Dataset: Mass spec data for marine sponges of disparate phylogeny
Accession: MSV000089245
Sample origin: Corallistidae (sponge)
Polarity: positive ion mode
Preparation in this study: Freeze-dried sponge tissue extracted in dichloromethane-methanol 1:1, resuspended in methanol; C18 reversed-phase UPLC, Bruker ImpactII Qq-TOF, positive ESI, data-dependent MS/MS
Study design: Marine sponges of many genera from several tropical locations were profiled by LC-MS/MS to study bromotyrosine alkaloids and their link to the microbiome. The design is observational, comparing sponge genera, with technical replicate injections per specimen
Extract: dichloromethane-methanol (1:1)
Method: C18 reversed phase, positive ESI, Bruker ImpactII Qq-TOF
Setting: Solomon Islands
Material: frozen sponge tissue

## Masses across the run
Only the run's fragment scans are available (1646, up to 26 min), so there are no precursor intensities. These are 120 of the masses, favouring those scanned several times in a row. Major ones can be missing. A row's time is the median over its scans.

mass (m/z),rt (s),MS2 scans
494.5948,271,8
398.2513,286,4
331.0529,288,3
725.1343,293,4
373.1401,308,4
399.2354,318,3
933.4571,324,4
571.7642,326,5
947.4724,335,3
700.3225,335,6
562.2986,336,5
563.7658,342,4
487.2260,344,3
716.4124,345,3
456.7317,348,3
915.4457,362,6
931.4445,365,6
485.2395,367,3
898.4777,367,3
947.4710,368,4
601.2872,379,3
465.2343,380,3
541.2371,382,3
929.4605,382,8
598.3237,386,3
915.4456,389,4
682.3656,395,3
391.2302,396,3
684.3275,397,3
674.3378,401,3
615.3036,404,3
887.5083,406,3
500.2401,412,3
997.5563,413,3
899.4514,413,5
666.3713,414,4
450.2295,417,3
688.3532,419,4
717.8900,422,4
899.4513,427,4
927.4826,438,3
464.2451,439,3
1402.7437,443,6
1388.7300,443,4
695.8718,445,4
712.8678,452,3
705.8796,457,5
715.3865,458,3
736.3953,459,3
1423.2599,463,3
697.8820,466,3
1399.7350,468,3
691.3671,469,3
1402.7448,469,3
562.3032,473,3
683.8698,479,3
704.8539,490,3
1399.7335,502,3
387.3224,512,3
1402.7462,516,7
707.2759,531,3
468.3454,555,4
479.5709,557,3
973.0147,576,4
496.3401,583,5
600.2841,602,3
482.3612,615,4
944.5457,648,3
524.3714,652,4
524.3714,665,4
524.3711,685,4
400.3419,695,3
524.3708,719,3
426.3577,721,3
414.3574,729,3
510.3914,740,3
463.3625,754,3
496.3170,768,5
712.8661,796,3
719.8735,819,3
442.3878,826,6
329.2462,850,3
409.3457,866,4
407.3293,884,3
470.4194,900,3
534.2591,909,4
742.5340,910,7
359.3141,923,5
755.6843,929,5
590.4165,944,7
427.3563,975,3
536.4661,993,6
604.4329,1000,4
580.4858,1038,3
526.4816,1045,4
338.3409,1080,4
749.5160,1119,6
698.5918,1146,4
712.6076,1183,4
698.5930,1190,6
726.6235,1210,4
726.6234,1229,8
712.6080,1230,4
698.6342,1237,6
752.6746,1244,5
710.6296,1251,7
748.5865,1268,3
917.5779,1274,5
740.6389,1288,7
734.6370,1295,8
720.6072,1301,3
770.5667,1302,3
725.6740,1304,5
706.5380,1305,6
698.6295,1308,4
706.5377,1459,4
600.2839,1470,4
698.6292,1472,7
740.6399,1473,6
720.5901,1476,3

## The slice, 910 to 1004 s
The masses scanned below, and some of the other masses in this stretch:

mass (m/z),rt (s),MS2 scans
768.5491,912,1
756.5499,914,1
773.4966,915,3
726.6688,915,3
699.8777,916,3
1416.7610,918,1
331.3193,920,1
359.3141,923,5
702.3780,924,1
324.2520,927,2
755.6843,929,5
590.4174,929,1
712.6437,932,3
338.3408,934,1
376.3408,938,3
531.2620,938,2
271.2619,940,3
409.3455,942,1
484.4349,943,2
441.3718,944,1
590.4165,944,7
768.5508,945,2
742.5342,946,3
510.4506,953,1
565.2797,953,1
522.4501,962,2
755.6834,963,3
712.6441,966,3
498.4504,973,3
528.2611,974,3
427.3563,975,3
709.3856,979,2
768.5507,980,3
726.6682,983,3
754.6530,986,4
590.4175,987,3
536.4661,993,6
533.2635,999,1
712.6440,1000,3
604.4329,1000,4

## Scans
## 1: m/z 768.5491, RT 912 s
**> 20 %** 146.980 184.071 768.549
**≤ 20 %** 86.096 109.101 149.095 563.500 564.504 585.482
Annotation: The ion is C43H79NO8P+.
Fragment ions: 86.096 C5H12N+; 109.101 C8H13+; 149.095 C10H13O+; 184.071 C5H15NO4P+; 563.500 C36H67O4+; 585.482 C38H65O4+; 768.549 C43H79NO8P+ (precursor)

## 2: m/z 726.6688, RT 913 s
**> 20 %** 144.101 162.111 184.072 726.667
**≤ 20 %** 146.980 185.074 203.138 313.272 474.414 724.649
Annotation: Not annotated.

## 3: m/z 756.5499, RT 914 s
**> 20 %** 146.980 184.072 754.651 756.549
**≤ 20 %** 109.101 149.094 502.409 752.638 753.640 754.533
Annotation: Probably PC 34:3, C42H78NO8P, as [M+H]+.

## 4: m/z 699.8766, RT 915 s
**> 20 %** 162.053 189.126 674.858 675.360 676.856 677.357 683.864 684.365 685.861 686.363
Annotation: Unknown.

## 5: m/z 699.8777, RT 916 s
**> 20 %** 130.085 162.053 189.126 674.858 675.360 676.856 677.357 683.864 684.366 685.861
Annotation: No confident match or formula.

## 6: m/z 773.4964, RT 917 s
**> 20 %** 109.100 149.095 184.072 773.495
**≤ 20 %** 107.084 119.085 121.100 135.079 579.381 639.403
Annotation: Unknown.

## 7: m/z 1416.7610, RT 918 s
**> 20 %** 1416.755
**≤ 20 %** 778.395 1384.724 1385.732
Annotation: Tentative composition C66H106N13O21+.
Fragment ions: 1384.724 C65H102N13O20+ loss of CH4O; 1416.755 C66H106N13O21+ (precursor)

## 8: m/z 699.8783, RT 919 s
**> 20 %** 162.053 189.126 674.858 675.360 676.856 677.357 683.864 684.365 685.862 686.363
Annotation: Unassigned.

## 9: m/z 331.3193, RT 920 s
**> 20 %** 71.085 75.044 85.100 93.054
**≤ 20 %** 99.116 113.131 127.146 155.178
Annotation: Probably MG O-17:0, C20H42O3, as [M+H]+.
Fragment ions: 71.085 C5H11+; 75.044 C3H7O2+; 85.100 C6H13+; 93.054 C3H9O3+; 99.116 C7H15+; 113.131 C8H17+; 127.146 C9H19+; 155.178 C11H23+

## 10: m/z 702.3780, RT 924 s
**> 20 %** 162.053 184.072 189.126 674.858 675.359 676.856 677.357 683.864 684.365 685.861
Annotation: Mass differences fit H2O to 684.365, HCN to 675.359.

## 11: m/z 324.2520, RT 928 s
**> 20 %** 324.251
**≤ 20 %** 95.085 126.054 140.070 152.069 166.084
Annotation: Ion C19H34NO3+, likely [M+H]+ of C19H33NO3; structure open.
Fragment ions: 95.085 C7H11+; 126.054 C6H8NO2+; 140.070 C7H10NO2+; 152.069 C8H10NO2+; 166.084 C9H12NO2+; 324.251 C19H34NO3+ (precursor)
Chance of each structure for C19H33NO3 [M+H]+: melophlin B, CCCCCCCCC(C)CCC(O)=C1C(=O)C(C)N(C)C1=O: 5%; CC(C)CCCCCCCCCCC(O)=C1C(=O)CN(C)C1=O: 5%; Melophlin C, CCCCCCCC(C)CCCC(O)=C1C(=O)C(C)N(C)C1=O: 4%; none of these: 86%

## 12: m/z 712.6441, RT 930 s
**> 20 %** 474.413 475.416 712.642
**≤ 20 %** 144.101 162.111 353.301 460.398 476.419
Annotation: Formula candidates: C43H86NO6+, score 0.81. Under C43H86NO6+: fragment formulas: 474.413 C27H56NO5+, 460.398 C26H54NO5+, 353.301 C22H41O3+, 162.111 C7H16NO3+.

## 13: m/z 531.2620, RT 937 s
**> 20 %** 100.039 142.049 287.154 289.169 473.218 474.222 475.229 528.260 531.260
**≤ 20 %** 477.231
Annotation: Mass differences fit 3 H2O to 477.231.

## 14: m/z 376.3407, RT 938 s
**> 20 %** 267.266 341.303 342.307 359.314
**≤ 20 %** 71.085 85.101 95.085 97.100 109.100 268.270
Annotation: Level 3: C21H42O4 | [M+NH4]+ | MG 18:0 or isomer. Branching and the place of the chain on the backbone are not determined.
Fragment ions: 71.085 C5H11+; 85.101 C6H13+; 95.085 C7H11+; 97.100 C7H13+; 109.100 C8H13+; 267.266 C18H35O+; 341.303 C21H41O3+ loss of H2O + NH3; 359.314 C21H43O4+ loss of NH3

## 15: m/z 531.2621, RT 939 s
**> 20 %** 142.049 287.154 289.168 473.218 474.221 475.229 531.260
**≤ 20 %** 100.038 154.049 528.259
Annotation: Formula candidates: C35H35N2O3+, score 0.10.

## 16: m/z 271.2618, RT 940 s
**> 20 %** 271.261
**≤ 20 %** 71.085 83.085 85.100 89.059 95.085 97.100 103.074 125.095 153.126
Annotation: Ion C17H35O2+, likely [M+H]+ of C17H34O2; structure open. Class: Fatty Acyls.
Fragment ions: 71.085 C5H11+; 83.085 C6H11+; 85.100 C6H13+; 95.085 C7H11+; 97.100 C7H13+; 103.074 C5H11O2+; 125.095 C8H13O+; 271.261 C17H35O2+ (precursor)
Chance of each structure for C17H34O2 [M+H]+: Methyl hexadecanoate, CCCCCCCCCCCCCCCC(=O)OC: 18%; none of these: 82%

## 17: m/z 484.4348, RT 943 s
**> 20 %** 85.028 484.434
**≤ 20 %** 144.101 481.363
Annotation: The ion is C29H58NO4+.
Fragment ions: 85.028 C4H5O2+; 144.101 C7H14NO2+; 484.434 C29H58NO4+ (precursor)

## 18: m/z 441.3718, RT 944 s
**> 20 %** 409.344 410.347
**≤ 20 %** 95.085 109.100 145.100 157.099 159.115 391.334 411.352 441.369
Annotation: The ion is C30H49O2+.
Fragment ions: 95.085 C7H11+; 109.100 C8H13+; 145.100 C11H13+; 157.099 C12H13+; 159.115 C12H15+; 391.334 C29H43+; 409.344 C29H45O+ loss of CH4O; 441.369 C30H49O2+ (precursor)

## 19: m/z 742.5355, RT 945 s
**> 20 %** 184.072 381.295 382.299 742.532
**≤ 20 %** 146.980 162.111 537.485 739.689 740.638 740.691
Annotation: Tentative composition C41H77NO8P+. This scan alone may not settle the call.
Fragment ions: 162.111 C7H16NO3+; 184.072 C5H15NO4P+; 381.295 C23H41O4+; 537.485 C34H65O4+; 742.532 C41H77NO8P+ (precursor)

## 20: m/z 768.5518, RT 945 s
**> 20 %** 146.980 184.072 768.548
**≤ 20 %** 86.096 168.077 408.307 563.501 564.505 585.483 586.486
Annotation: The ion is C43H79NO8P+. Class: Glycerophospholipids.
Fragment ions: 86.096 C5H12N+; 168.077 C5H15NO3P+; 184.072 C5H15NO4P+; 408.307 C24H42NO4+; 563.501 C36H67O4+; 585.483 C38H65O4+; 768.548 C43H79NO8P+ (precursor)

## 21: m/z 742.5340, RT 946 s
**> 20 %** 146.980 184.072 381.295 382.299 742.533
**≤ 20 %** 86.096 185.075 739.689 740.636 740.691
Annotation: Tentative composition C41H77NO8P+.
Fragment ions: 86.096 C5H12N+; 184.072 C5H15NO4P+; 381.295 C23H41O4+; 742.533 C41H77NO8P+ (precursor)

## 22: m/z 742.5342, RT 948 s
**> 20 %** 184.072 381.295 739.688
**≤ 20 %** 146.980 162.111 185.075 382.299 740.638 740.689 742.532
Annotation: Ion C41H77NO8P+, likely [M+H]+ of C41H76NO8P; structure open.
Fragment ions: 162.111 C7H16NO3+; 184.072 C5H15NO4P+; 381.295 C23H41O4+; 742.532 C41H77NO8P+ (precursor)

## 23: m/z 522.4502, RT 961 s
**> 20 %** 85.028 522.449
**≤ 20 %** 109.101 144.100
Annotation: Tentative composition C32H60NO4+.
Fragment ions: 85.028 C4H5O2+; 109.101 C8H13+; 144.100 C7H14NO2+; 522.449 C32H60NO4+ (precursor)

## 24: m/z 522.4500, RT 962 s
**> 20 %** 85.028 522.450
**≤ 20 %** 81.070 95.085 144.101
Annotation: Tentatively the lipid CAR 25:2 (C32H59NO4, [M+H]+).
Fragment ions: 81.070 C6H9+; 85.028 C4H5O2+; 95.085 C7H11+; 144.101 C7H14NO2+; 522.450 C32H60NO4+ (precursor)

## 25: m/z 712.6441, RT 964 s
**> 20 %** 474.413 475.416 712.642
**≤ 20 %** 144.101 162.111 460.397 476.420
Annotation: Formula candidates: C43H86NO6+, score 0.63. Under C43H86NO6+: fragments: 474.413 C27H56NO5+, 460.397 C26H54NO5+, 162.111 C7H16NO3+. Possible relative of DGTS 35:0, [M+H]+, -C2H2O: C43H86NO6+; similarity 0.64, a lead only.

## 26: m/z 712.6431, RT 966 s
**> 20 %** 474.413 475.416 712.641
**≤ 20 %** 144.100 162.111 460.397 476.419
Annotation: Formula candidates: C43H86NO6+, score 0.77. Under C43H86NO6+: fragments: 474.413 C27H56NO5+, 460.397 C26H54NO5+, 162.111 C7H16NO3+. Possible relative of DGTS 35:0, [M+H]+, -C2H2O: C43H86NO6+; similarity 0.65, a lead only.

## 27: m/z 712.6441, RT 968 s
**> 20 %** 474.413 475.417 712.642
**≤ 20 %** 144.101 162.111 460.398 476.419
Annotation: Formula candidates: C43H86NO6+, score 0.76. Under C43H86NO6+: assigned ions: 474.413 C27H56NO5+, 460.398 C26H54NO5+, 162.111 C7H16NO3+. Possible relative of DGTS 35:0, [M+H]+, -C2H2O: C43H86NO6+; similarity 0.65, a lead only.

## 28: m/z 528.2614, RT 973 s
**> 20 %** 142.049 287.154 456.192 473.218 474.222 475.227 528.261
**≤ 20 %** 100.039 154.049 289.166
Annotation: No annotation.

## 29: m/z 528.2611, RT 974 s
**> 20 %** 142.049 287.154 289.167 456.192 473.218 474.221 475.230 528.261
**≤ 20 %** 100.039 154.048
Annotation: No confident match or formula.

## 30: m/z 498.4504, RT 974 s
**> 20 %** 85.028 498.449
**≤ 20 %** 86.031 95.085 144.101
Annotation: acylcarnitine; CAR 23:0; C30H59NO4; [M+H]+.
Fragment ions: 85.028 C4H5O2+; 95.085 C7H11+; 144.101 C7H14NO2+; 498.449 C30H60NO4+ (precursor)

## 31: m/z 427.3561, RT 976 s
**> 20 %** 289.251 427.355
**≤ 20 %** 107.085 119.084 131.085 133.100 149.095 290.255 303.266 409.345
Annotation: The ion is C29H47O2+.
Fragment ions: 107.085 C8H11+; 119.084 C9H11+; 131.085 C10H11+; 133.100 C10H13+; 149.095 C10H13O+; 289.251 C20H33O+; 303.266 C21H35O+; 409.345 C29H45O+ loss of H2O; 427.355 C29H47O2+ (precursor)

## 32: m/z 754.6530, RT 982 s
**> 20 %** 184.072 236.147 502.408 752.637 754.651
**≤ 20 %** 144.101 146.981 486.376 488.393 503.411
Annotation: Level 3: DGTS 35:0 | C45H87NO7 | [M+H]+.
Fragment ions: 144.101 C7H14NO2+; 236.147 C10H22NO5+; 486.376 C27H52NO6+; 488.393 C27H54NO6+; 502.408 C28H56NO6+; 754.651 C45H88NO7+ (precursor)

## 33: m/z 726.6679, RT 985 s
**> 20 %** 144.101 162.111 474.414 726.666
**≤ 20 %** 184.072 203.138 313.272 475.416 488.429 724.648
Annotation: Formula candidates: C43H88N3O5+, score 0.08.

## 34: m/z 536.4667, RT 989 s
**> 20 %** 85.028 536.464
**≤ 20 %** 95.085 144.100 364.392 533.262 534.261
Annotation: Tentatively the lipid CAR 26:2 (C33H61NO4, [M+H]+).
Fragment ions: 85.028 C4H5O2+; 95.085 C7H11+; 144.100 C7H14NO2+; 364.392 C25H50N+; 536.464 C33H62NO4+ (precursor)

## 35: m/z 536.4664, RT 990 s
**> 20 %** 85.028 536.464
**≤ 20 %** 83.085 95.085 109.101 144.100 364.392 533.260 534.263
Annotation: Tentatively the lipid CAR 26:2 (C33H61NO4, [M+H]+).
Fragment ions: 83.085 C6H11+; 85.028 C4H5O2+; 95.085 C7H11+; 109.101 C8H13+; 144.100 C7H14NO2+; 364.392 C25H50N+; 536.464 C33H62NO4+ (precursor)

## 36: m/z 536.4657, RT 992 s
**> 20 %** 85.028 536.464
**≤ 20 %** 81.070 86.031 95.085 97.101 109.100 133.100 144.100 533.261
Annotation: Tentatively the lipid CAR 26:2 (C33H61NO4, [M+H]+).
Fragment ions: 81.070 C6H9+; 85.028 C4H5O2+; 95.085 C7H11+; 97.101 C7H13+; 109.100 C8H13+; 133.100 C10H13+; 144.100 C7H14NO2+; 536.464 C33H62NO4+ (precursor)

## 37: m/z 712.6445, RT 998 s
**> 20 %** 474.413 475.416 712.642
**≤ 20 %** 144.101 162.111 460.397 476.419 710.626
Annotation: Formula candidates: C43H86NO6+, score 0.72. Under C43H86NO6+: fragment formulas: 474.413 C27H56NO5+, 460.397 C26H54NO5+, 162.111 C7H16NO3+. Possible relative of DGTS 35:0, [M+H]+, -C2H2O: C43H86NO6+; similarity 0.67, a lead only.

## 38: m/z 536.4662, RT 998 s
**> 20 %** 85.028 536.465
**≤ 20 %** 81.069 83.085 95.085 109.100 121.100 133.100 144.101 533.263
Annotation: Tentatively the lipid CAR 26:2 (C33H61NO4, [M+H]+).
Fragment ions: 81.069 C6H9+; 83.085 C6H11+; 85.028 C4H5O2+; 95.085 C7H11+; 109.100 C8H13+; 121.100 C9H13+; 133.100 C10H13+; 144.101 C7H14NO2+; 536.465 C33H62NO4+ (precursor)

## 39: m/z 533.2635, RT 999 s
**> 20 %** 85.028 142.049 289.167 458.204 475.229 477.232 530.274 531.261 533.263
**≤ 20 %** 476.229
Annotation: No annotation.

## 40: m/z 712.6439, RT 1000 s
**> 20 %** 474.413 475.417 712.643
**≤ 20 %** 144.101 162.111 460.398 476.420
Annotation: Formula candidates: C43H86NO6+, score 0.76. Under C43H86NO6+: fragment formulas: 474.413 C27H56NO5+, 460.398 C26H54NO5+, 162.111 C7H16NO3+. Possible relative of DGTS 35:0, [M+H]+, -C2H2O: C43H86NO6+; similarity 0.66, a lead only.

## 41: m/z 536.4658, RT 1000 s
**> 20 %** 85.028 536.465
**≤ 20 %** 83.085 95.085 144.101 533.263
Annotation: Tentatively the lipid CAR 26:2 (C33H61NO4, [M+H]+).
Fragment ions: 83.085 C6H11+; 85.028 C4H5O2+; 95.085 C7H11+; 144.101 C7H14NO2+; 536.465 C33H62NO4+ (precursor)

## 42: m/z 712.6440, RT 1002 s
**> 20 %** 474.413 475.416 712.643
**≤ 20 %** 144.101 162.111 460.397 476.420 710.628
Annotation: Formula candidates: C43H86NO6+, score 0.77. Under C43H86NO6+: assigned product ions: 474.413 C27H56NO5+, 460.397 C26H54NO5+, 162.111 C7H16NO3+.

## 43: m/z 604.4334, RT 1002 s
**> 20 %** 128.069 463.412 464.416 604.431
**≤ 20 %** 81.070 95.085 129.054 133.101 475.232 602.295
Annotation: Tentative composition C32H63NO7P+.
Fragment ions: 81.070 C6H9+; 95.085 C7H11+; 128.069 C6H10NO2+; 129.054 C6H9O3+; 133.101 C10H13+; 463.412 C30H55O3+; 604.431 C32H63NO7P+ (precursor)

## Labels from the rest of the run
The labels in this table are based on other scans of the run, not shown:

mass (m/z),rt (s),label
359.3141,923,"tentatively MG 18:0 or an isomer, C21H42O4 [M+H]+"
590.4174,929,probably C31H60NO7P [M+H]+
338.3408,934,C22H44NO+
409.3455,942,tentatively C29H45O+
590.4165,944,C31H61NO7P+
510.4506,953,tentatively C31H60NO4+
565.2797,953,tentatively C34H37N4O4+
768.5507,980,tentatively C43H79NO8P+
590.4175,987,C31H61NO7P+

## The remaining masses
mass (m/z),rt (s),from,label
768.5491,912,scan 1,C43H79NO8P+
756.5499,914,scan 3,"likely PC 34:3, C42H78NO8P [M+H]+"
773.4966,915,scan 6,unknown
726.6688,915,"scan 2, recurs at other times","unknown (perhaps background, or a peak's tail)"
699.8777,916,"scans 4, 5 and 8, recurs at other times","unknown (perhaps background, or a peak's tail)"
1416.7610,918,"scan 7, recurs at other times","tentatively C66H106N13O21+ (perhaps background, or a peak's tail)"
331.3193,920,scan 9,"likely MG O-17:0, C20H42O3 [M+H]+"
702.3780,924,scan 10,unknown
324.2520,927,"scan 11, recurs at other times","probably C19H33NO3 [M+H]+ (perhaps background, or a peak's tail)"
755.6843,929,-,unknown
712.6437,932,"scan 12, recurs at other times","unknown (perhaps background, or a peak's tail)"
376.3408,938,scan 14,"tentatively MG 18:0 or an isomer, C21H42O4 [M+NH4]+"
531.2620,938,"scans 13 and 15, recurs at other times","unknown (perhaps background, or a peak's tail)"
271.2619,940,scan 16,probably C17H34O2 [M+H]+
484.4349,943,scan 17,C29H58NO4+
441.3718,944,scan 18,C30H49O2+
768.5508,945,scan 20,C43H79NO8P+
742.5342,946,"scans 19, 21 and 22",probably C41H76NO8P [M+H]+
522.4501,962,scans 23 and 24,"tentatively CAR 25:2, C32H59NO4 [M+H]+"
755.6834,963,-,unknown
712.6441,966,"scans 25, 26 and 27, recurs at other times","unknown (perhaps background, or a peak's tail)"
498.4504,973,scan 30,"CAR 23:0, C30H59NO4 [M+H]+"
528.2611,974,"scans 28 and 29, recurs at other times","unknown (perhaps background, or a peak's tail)"
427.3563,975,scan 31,C29H47O2+
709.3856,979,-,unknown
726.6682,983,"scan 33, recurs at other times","unknown (perhaps background, or a peak's tail)"
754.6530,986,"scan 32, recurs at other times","DGTS 35:0, C45H87NO7 [M+H]+ (perhaps background, or a peak's tail)"
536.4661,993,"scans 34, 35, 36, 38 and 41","tentatively CAR 26:2, C33H61NO4 [M+H]+"
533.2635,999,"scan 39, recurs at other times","unknown (perhaps background, or a peak's tail)"
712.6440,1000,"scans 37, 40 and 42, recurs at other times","unknown (perhaps background, or a peak's tail)"
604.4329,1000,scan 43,tentatively C32H63NO7P+